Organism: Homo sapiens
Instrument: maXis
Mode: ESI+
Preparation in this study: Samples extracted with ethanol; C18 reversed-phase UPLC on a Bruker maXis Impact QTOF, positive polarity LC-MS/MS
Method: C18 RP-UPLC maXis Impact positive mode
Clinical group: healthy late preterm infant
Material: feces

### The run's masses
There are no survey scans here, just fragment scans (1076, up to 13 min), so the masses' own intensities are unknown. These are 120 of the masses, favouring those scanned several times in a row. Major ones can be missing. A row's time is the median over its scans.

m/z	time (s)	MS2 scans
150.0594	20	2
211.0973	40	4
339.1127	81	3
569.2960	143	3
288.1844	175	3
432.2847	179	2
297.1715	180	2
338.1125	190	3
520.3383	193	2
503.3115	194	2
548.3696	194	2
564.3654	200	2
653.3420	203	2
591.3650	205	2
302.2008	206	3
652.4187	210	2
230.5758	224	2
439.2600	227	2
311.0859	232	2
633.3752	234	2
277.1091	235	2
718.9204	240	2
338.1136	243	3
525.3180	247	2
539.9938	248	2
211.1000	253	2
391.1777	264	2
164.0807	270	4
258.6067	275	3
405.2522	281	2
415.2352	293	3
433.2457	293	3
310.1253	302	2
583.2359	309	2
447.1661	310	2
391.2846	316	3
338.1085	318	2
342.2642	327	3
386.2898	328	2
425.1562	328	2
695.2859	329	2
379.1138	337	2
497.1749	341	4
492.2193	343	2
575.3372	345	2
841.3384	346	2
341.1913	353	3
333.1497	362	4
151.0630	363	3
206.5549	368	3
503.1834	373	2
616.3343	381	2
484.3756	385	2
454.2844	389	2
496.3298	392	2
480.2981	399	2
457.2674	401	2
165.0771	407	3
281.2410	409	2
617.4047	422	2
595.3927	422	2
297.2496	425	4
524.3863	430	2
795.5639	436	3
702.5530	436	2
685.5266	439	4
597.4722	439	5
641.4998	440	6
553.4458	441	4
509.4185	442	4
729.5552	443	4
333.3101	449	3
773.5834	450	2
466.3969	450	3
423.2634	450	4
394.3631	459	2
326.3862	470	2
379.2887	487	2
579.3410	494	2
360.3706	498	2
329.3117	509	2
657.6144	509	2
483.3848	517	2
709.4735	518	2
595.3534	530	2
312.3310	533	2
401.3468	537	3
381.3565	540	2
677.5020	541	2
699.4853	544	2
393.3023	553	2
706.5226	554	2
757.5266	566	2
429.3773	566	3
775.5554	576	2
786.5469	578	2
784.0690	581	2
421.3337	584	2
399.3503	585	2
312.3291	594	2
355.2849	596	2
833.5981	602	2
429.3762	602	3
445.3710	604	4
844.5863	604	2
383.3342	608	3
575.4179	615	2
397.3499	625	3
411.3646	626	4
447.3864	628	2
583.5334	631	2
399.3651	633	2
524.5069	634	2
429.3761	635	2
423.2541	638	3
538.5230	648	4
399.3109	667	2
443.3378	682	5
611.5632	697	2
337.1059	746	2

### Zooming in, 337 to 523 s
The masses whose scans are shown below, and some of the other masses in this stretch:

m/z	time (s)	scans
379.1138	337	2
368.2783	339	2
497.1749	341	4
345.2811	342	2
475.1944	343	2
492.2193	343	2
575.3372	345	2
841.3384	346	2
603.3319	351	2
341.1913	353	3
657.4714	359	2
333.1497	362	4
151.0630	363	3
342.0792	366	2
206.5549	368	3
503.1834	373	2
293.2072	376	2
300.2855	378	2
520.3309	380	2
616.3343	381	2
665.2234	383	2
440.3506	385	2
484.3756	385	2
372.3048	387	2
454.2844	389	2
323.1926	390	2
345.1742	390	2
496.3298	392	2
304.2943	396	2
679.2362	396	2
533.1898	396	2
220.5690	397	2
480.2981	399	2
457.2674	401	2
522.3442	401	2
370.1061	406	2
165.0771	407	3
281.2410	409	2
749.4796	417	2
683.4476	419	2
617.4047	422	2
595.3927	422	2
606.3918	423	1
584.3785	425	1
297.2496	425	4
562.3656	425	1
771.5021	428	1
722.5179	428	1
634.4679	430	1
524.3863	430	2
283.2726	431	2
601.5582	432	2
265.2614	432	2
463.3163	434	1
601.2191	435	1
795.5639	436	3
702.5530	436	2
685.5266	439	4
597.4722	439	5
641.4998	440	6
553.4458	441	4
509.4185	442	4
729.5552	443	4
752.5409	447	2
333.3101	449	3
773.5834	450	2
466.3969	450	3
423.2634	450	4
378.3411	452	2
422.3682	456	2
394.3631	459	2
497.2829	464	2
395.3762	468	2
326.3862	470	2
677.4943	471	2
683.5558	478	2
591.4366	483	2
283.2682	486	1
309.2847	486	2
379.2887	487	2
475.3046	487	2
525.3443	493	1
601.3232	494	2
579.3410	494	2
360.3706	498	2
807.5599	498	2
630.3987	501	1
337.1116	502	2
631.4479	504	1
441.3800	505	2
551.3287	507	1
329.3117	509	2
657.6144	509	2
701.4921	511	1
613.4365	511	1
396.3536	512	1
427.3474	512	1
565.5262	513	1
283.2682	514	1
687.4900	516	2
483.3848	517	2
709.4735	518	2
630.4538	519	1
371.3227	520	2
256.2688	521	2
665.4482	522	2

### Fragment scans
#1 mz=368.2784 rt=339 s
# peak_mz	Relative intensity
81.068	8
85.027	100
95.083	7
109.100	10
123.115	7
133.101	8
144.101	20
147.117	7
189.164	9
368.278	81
Ion formula C21H38NO4+; adduct and structure open.
Fragment ions: 368.278: C21H38NO4+ (precursor) | 189.164: C14H21+ | 147.117: C11H15+ | 144.101: C7H14NO2+ | 133.101: C10H13+ | 109.100: C8H13+ | 85.027: C4H5O2+ | 81.068: C6H9+

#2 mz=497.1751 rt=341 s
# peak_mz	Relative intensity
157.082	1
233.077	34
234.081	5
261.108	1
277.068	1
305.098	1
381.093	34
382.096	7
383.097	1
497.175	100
Likely formula C25H30O9 ([M+Na]+, ion C25H30NaO9+).
Fragment ions: 497.175: C25H30NaO9+ (precursor) | 381.093: C19H18NaO7+ | 305.098: C14H18NaO6+ | 233.077: C11H14NaO4+

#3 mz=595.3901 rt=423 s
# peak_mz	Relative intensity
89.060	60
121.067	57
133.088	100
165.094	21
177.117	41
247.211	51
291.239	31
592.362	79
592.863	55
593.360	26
Best ion formula, uncertain: C31H56NaO9+. This ion alone may not settle the call.

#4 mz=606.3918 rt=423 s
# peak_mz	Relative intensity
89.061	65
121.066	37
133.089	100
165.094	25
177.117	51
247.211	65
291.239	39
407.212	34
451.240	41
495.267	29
Fragments with one fitting formula: 89.061 C4H9O2+. Possible markers: 89.061 (polyethylene glycol unit). No formula scored well. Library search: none.

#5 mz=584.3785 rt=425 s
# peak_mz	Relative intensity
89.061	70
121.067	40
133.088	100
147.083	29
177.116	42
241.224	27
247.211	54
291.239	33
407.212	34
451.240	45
Fragments with one fitting formula: 89.061 C4H9O2+. Possible markers: 89.061 (polyethylene glycol unit). No formula scored well. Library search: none.

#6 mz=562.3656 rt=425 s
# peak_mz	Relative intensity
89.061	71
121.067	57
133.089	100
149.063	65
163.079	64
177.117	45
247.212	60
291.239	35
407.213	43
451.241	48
Fragments with one fitting formula: 89.061 C4H9O2+. Possible markers: 89.061 (polyethylene glycol unit). No formula scored well. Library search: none.

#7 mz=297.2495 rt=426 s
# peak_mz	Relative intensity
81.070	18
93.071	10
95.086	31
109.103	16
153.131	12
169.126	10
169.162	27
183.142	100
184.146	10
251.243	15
Precursor loses CH2O2 to 251.243. Fragments with one fitting formula: 95.086 C7H11+, 93.071 C7H9+. No formula scored well. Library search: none.

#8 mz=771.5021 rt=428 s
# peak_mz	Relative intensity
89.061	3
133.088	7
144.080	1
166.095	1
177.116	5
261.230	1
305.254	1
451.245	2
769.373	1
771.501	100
Fragments with one fitting formula: 89.061 C4H9O2+. Possible markers: 89.061 (polyethylene glycol unit). No formula scored well. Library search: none.

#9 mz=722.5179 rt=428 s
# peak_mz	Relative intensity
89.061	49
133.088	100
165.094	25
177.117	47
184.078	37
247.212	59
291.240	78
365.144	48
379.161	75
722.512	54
Best ion formula, uncertain: C37H72NO12+. A better scan would help confirm this.
Fragment ions: 722.512: C37H72NO12+ (precursor) | 379.161: C16H27O10+ | 365.144: C15H25O10+ | 184.078: C12H10NO+ | 89.061: C4H9O2+

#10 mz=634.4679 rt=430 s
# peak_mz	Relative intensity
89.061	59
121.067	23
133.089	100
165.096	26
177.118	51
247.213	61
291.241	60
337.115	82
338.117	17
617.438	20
Precursor loses NH3 to 617.438. Fragments with one fitting formula: 89.061 C4H9O2+. Possible markers: 89.061 (polyethylene glycol unit). No formula scored well. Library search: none.

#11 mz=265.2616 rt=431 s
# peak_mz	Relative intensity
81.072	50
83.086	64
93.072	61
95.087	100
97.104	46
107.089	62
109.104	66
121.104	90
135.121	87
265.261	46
Fragments with one fitting formula: 83.086 C6H11+. No formula scored well. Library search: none.

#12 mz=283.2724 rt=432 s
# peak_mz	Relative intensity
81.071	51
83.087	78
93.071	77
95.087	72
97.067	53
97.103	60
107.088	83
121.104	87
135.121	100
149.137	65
Fragments with one fitting formula: 83.087 C6H11+, 81.071 C6H9+. No formula scored well. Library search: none.

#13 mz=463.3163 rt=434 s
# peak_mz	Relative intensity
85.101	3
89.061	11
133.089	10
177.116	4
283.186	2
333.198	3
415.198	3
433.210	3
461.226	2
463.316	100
Best ion formula, uncertain: C24H44N2NaO5+. This ion alone may not settle the call.
Fragment ions: 463.316: C24H44N2NaO5+ (precursor) | 283.186: C14H28NaO4+ | 85.101: C6H13+

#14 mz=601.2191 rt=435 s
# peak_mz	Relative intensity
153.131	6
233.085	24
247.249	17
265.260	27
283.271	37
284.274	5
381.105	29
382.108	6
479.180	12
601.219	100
No formula scored well. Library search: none.

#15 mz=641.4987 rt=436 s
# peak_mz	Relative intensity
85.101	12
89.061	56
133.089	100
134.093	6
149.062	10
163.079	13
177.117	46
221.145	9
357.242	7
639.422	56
Fragments with one fitting formula: 89.061 C4H9O2+, 85.101 C6H13+. Possible markers: 89.061 (polyethylene glycol unit). No formula scored well. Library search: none.

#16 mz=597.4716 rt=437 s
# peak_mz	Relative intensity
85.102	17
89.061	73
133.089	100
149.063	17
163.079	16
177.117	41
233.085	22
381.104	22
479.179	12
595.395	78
Fragments with one fitting formula: 89.061 C4H9O2+, 85.102 C6H13+. Possible markers: 89.061 (polyethylene glycol unit). No formula scored well. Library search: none.

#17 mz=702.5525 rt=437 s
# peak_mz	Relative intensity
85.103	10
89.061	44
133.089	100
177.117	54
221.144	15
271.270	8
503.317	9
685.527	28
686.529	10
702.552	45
Precursor loses NH3 to 685.527. Fragments with one fitting formula: 89.061 C4H9O2+, 85.103 C6H13+. Possible markers: 89.061 (polyethylene glycol unit). No formula scored well. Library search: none.

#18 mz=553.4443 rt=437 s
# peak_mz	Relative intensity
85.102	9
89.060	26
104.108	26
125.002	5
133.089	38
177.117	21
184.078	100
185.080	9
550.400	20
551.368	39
Best ion formula, uncertain: C28H61N2O8+. This ion alone may not settle the call. Much of the strong signal is not assigned to this ion.

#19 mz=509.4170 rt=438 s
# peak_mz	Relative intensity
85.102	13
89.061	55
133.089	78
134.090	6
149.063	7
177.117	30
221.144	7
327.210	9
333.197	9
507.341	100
Fragments with one fitting formula: 89.061 C4H9O2+, 85.102 C6H13+. Possible markers: 89.061 (polyethylene glycol unit). No formula scored well. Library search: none.

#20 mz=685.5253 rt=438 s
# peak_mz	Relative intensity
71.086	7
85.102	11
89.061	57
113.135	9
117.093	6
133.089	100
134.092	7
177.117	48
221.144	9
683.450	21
Fragments with one fitting formula: 89.061 C4H9O2+, 85.102 C6H13+, 71.086 C5H11+. Possible markers: 89.061 (polyethylene glycol unit). No formula scored well. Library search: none.

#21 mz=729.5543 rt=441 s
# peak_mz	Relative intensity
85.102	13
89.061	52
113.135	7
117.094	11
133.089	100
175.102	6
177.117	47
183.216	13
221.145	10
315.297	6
Fragments with one fitting formula: 89.061 C4H9O2+, 85.102 C6H13+. Possible markers: 89.061 (polyethylene glycol unit). No formula scored well. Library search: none.

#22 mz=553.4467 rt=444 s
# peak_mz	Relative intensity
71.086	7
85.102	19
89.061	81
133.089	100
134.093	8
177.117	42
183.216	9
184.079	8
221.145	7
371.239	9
Ion formula C28H61N2O8+; adduct and structure open. This ion alone may not settle the call.
Fragment ions: 371.239: C15H35N2O8+ | 85.102: C6H13+ | 71.086: C5H11+

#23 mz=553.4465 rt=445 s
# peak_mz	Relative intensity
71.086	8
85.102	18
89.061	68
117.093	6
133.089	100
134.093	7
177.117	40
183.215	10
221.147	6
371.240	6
Ion formula C28H61N2O8+; adduct and structure open. This ion alone may not settle the call.
Fragment ions: 371.240: C15H35N2O8+ | 85.102: C6H13+ | 71.086: C5H11+

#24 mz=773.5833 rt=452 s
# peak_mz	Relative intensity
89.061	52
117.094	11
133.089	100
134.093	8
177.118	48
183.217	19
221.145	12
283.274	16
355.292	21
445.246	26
Fragments with one fitting formula: 89.061 C4H9O2+. Possible markers: 89.061 (polyethylene glycol unit). No formula scored well. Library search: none.

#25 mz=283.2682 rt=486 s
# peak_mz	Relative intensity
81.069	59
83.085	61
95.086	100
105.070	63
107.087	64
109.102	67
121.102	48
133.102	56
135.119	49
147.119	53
Fragments with one fitting formula: 83.085 C6H11+. No formula scored well. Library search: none.

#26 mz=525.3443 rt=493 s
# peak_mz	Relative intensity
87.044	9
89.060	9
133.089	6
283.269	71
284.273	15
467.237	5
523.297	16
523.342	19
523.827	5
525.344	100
Fragments with one fitting formula: 89.060 C4H9O2+, 87.044 C4H7O2+. No formula scored well. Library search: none.

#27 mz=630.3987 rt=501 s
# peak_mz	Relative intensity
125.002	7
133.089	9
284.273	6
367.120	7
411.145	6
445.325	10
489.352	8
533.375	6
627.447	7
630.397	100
No formula scored well. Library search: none.

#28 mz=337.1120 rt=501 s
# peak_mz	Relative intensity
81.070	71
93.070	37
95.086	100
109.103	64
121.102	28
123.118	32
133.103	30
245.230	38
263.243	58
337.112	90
Fragments with one fitting formula: 123.118 C9H15+, 121.102 C9H13+, 109.103 C8H13+. Ranked ion formulas (unconfirmed): C17H21O5S+, score 0.40. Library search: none.

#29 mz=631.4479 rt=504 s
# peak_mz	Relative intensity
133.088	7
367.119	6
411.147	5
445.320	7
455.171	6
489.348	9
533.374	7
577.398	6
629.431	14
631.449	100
No formula scored well. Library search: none.

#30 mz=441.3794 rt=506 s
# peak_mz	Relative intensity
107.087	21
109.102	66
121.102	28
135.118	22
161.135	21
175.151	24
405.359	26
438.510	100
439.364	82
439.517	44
Best ion formula, uncertain: C30H49O2+.

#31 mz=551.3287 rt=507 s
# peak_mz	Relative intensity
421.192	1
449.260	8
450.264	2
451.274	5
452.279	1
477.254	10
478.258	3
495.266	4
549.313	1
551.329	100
Likely formula C33H43FN2O4 ([M+H]+, ion C33H44FN2O4+). A better scan would help confirm this.
Ranked candidates for C33H43FN2O4 [M+H]+: Cc1nc2c(cc(C3CCC(C)(C)CC3)n2C)c(-c2cc(F)c3c(c2C)CCCO3)c1C(OC(C)(C)C)C(=O)O 0.27 | something else 0.73
Fragment ions: 551.329: C33H44FN2O4+ (precursor) | 495.266: C29H36FN2O4+ | 477.254: C29H34FN2O3+ | 421.192: C25H26FN2O3+

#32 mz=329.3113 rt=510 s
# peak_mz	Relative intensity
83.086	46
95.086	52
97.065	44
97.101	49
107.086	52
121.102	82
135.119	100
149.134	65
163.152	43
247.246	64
Best ion formula, uncertain: C20H41O3+.
Fragment ions: 149.134: C11H17+ | 121.102: C9H13+ | 107.086: C8H11+ | 97.101: C7H13+ | 97.065: C6H9O+ | 95.086: C7H11+ | 83.086: C6H11+

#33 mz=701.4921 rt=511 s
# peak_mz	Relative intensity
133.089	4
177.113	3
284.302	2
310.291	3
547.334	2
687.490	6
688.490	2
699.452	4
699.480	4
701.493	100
No formula scored well. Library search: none.

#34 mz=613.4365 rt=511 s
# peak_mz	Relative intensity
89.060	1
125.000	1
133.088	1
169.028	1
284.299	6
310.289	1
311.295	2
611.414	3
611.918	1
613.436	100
Best ion formula, uncertain: C32H62NaO9+. This ion alone may not settle the call.

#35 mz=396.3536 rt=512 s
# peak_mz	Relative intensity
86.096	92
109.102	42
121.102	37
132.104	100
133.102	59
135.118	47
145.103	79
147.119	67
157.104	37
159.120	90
Probably FA 18:1 amide of leucine, C24H45NO3, as [M+H]+. A better scan would help confirm this.
Fragment ions: 135.118: C10H15+ | 133.102: C10H13+ | 132.104: C6H14NO2+ | 121.102: C9H13+ | 109.102: C8H13+ | 86.096: C5H12N+

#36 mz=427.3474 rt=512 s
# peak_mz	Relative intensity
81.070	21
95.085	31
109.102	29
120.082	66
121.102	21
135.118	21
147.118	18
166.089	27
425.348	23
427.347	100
Fragments with one fitting formula: 135.118 C10H15+, 121.102 C9H13+. No formula scored well. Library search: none.

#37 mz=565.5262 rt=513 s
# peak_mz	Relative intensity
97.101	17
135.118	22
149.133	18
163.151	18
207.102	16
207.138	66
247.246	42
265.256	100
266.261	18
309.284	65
Ion formula C36H69O4+; adduct and structure open. A better scan would help confirm this.
Fragment ions: 265.256: C18H33O+ | 207.138: C13H19O2+ | 149.133: C11H17+ | 135.118: C10H15+ | 97.101: C7H13+

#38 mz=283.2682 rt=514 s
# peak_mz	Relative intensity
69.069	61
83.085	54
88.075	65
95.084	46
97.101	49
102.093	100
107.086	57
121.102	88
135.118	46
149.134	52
Ion formula C18H35O2+; adduct and structure open.
Fragment ions: 149.134: C11H17+ | 135.118: C10H15+ | 121.102: C9H13+ | 107.086: C8H11+ | 97.101: C7H13+ | 95.084: C7H11+ | 83.085: C6H11+ | 69.069: C5H9+

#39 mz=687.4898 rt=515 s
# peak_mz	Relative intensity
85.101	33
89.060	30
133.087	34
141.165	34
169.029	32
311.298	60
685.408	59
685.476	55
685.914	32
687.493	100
Fragments with one fitting formula: 141.165 C10H21+, 89.060 C4H9O2+, 85.101 C6H13+. Possible markers: 89.060 (polyethylene glycol unit). No formula scored well. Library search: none.

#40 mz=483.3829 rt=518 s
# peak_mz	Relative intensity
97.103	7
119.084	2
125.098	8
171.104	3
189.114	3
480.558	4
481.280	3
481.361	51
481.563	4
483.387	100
Ion formula C30H52NaO3+; adduct and structure open. A better scan would help confirm this.

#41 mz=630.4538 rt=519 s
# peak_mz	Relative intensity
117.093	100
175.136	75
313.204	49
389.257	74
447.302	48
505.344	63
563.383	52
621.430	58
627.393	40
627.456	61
Fragments with one fitting formula: 117.093 C6H13O2+. No formula scored well. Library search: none.

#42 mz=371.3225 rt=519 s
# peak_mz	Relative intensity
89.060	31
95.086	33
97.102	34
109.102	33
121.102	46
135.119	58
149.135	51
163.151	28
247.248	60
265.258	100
Fragments with one fitting formula: 121.102 C9H13+, 109.102 C8H13+, 97.102 C7H13+, 89.060 C4H9O2+. Possible markers: 89.060 (polyethylene glycol unit). No formula scored well. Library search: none.

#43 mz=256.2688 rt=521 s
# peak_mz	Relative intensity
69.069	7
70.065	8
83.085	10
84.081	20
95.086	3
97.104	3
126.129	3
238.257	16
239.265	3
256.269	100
Precursor loses H2O to 238.257. No formula scored well. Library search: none.

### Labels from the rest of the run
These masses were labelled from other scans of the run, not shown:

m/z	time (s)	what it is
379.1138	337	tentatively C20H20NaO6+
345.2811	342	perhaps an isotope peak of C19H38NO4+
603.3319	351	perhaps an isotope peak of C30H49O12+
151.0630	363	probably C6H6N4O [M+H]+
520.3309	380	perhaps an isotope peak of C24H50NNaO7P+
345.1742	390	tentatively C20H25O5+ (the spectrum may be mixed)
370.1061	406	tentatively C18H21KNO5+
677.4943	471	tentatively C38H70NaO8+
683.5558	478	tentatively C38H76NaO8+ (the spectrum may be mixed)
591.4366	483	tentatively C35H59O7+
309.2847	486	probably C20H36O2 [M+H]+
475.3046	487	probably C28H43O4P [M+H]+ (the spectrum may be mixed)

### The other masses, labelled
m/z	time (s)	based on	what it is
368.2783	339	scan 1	C21H38NO4+
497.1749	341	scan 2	probably C25H30O9 [M+Na]+
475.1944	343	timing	probably [M+H]+ of the molecule that gives 497.1749 (C25H30O9)
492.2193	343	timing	probably [M+NH4]+ of the molecule that gives 497.1749 (C25H30O9)
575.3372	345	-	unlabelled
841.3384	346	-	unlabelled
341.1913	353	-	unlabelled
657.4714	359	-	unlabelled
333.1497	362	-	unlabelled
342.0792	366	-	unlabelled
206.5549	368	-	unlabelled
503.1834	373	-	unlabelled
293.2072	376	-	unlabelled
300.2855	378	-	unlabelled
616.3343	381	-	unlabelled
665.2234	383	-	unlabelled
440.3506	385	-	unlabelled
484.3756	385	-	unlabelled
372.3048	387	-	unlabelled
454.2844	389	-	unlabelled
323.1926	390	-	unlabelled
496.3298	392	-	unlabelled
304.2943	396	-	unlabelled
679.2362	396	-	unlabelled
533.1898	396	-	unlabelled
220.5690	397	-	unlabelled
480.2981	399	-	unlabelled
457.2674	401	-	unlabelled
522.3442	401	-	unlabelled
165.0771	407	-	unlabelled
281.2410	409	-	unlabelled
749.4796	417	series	probably a PEG-type polymer or detergent, one of a series with steps of C2H4O
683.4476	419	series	probably a PEG-type polymer or detergent, one of a series with steps of C2H4O
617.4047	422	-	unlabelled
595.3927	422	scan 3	tentatively C31H56NaO9+, in a PEG-type series, so probably a contaminant
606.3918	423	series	probably a PEG-type polymer or detergent, one of a series with steps of C2H4O
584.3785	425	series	probably a PEG-type polymer or detergent, one of a series with steps of C2H4O
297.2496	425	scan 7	unlabelled
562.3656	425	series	probably a PEG-type polymer or detergent, one of a series with steps of C2H4O
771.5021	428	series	probably a PEG-type polymer or detergent, one of a series with steps of C2H4O
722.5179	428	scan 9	tentatively C37H72NO12+
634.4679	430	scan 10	unlabelled
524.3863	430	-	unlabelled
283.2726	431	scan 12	unlabelled
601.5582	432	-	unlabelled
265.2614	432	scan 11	unlabelled
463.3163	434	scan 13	tentatively C24H44N2NaO5+
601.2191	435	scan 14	unlabelled
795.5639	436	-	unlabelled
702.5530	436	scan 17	unlabelled
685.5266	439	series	probably a PEG-type polymer or detergent, one of a series with steps of C2H4O
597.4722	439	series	probably a PEG-type polymer or detergent, one of a series with steps of C2H4O
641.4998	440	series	probably a PEG-type polymer or detergent, one of a series with steps of C2H4O
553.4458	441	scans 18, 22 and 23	tentatively C28H61N2O8+ (the spectrum may be mixed)
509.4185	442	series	probably a PEG-type polymer or detergent, one of a series with steps of C2H4O
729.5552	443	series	probably a PEG-type polymer or detergent, one of a series with steps of C2H4O
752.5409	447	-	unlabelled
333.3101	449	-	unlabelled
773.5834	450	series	probably a PEG-type polymer or detergent, one of a series with steps of C2H4O
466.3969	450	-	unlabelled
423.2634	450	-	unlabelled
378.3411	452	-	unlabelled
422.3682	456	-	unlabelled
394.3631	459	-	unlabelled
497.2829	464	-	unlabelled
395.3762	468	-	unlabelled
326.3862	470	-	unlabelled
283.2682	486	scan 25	unlabelled
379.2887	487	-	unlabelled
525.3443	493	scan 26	unlabelled
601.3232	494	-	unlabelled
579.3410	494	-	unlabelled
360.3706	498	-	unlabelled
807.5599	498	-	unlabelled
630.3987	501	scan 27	unlabelled
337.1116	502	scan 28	unlabelled
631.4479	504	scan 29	unlabelled
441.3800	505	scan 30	tentatively C30H49O2+
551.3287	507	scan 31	probably C33H43FN2O4 [M+H]+
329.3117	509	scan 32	tentatively C20H41O3+
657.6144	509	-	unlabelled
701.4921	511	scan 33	unlabelled
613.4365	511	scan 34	tentatively C32H62NaO9+
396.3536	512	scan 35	likely FA 18:1 amide of leucine, C24H45NO3 [M+H]+
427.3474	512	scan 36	unlabelled
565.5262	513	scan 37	probably C36H69O4+
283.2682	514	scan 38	C18H35O2+
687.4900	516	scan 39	unlabelled
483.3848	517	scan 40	probably C30H52NaO3+
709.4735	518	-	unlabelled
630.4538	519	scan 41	unlabelled
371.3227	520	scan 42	unlabelled
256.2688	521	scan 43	unlabelled
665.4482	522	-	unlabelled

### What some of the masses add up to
- At 341 s, 3 masses probably come from one molecule, C25H30O9: 497.1749 [M+Na]+, 475.1944 [M+H]+ and 492.2193 [M+NH4]+.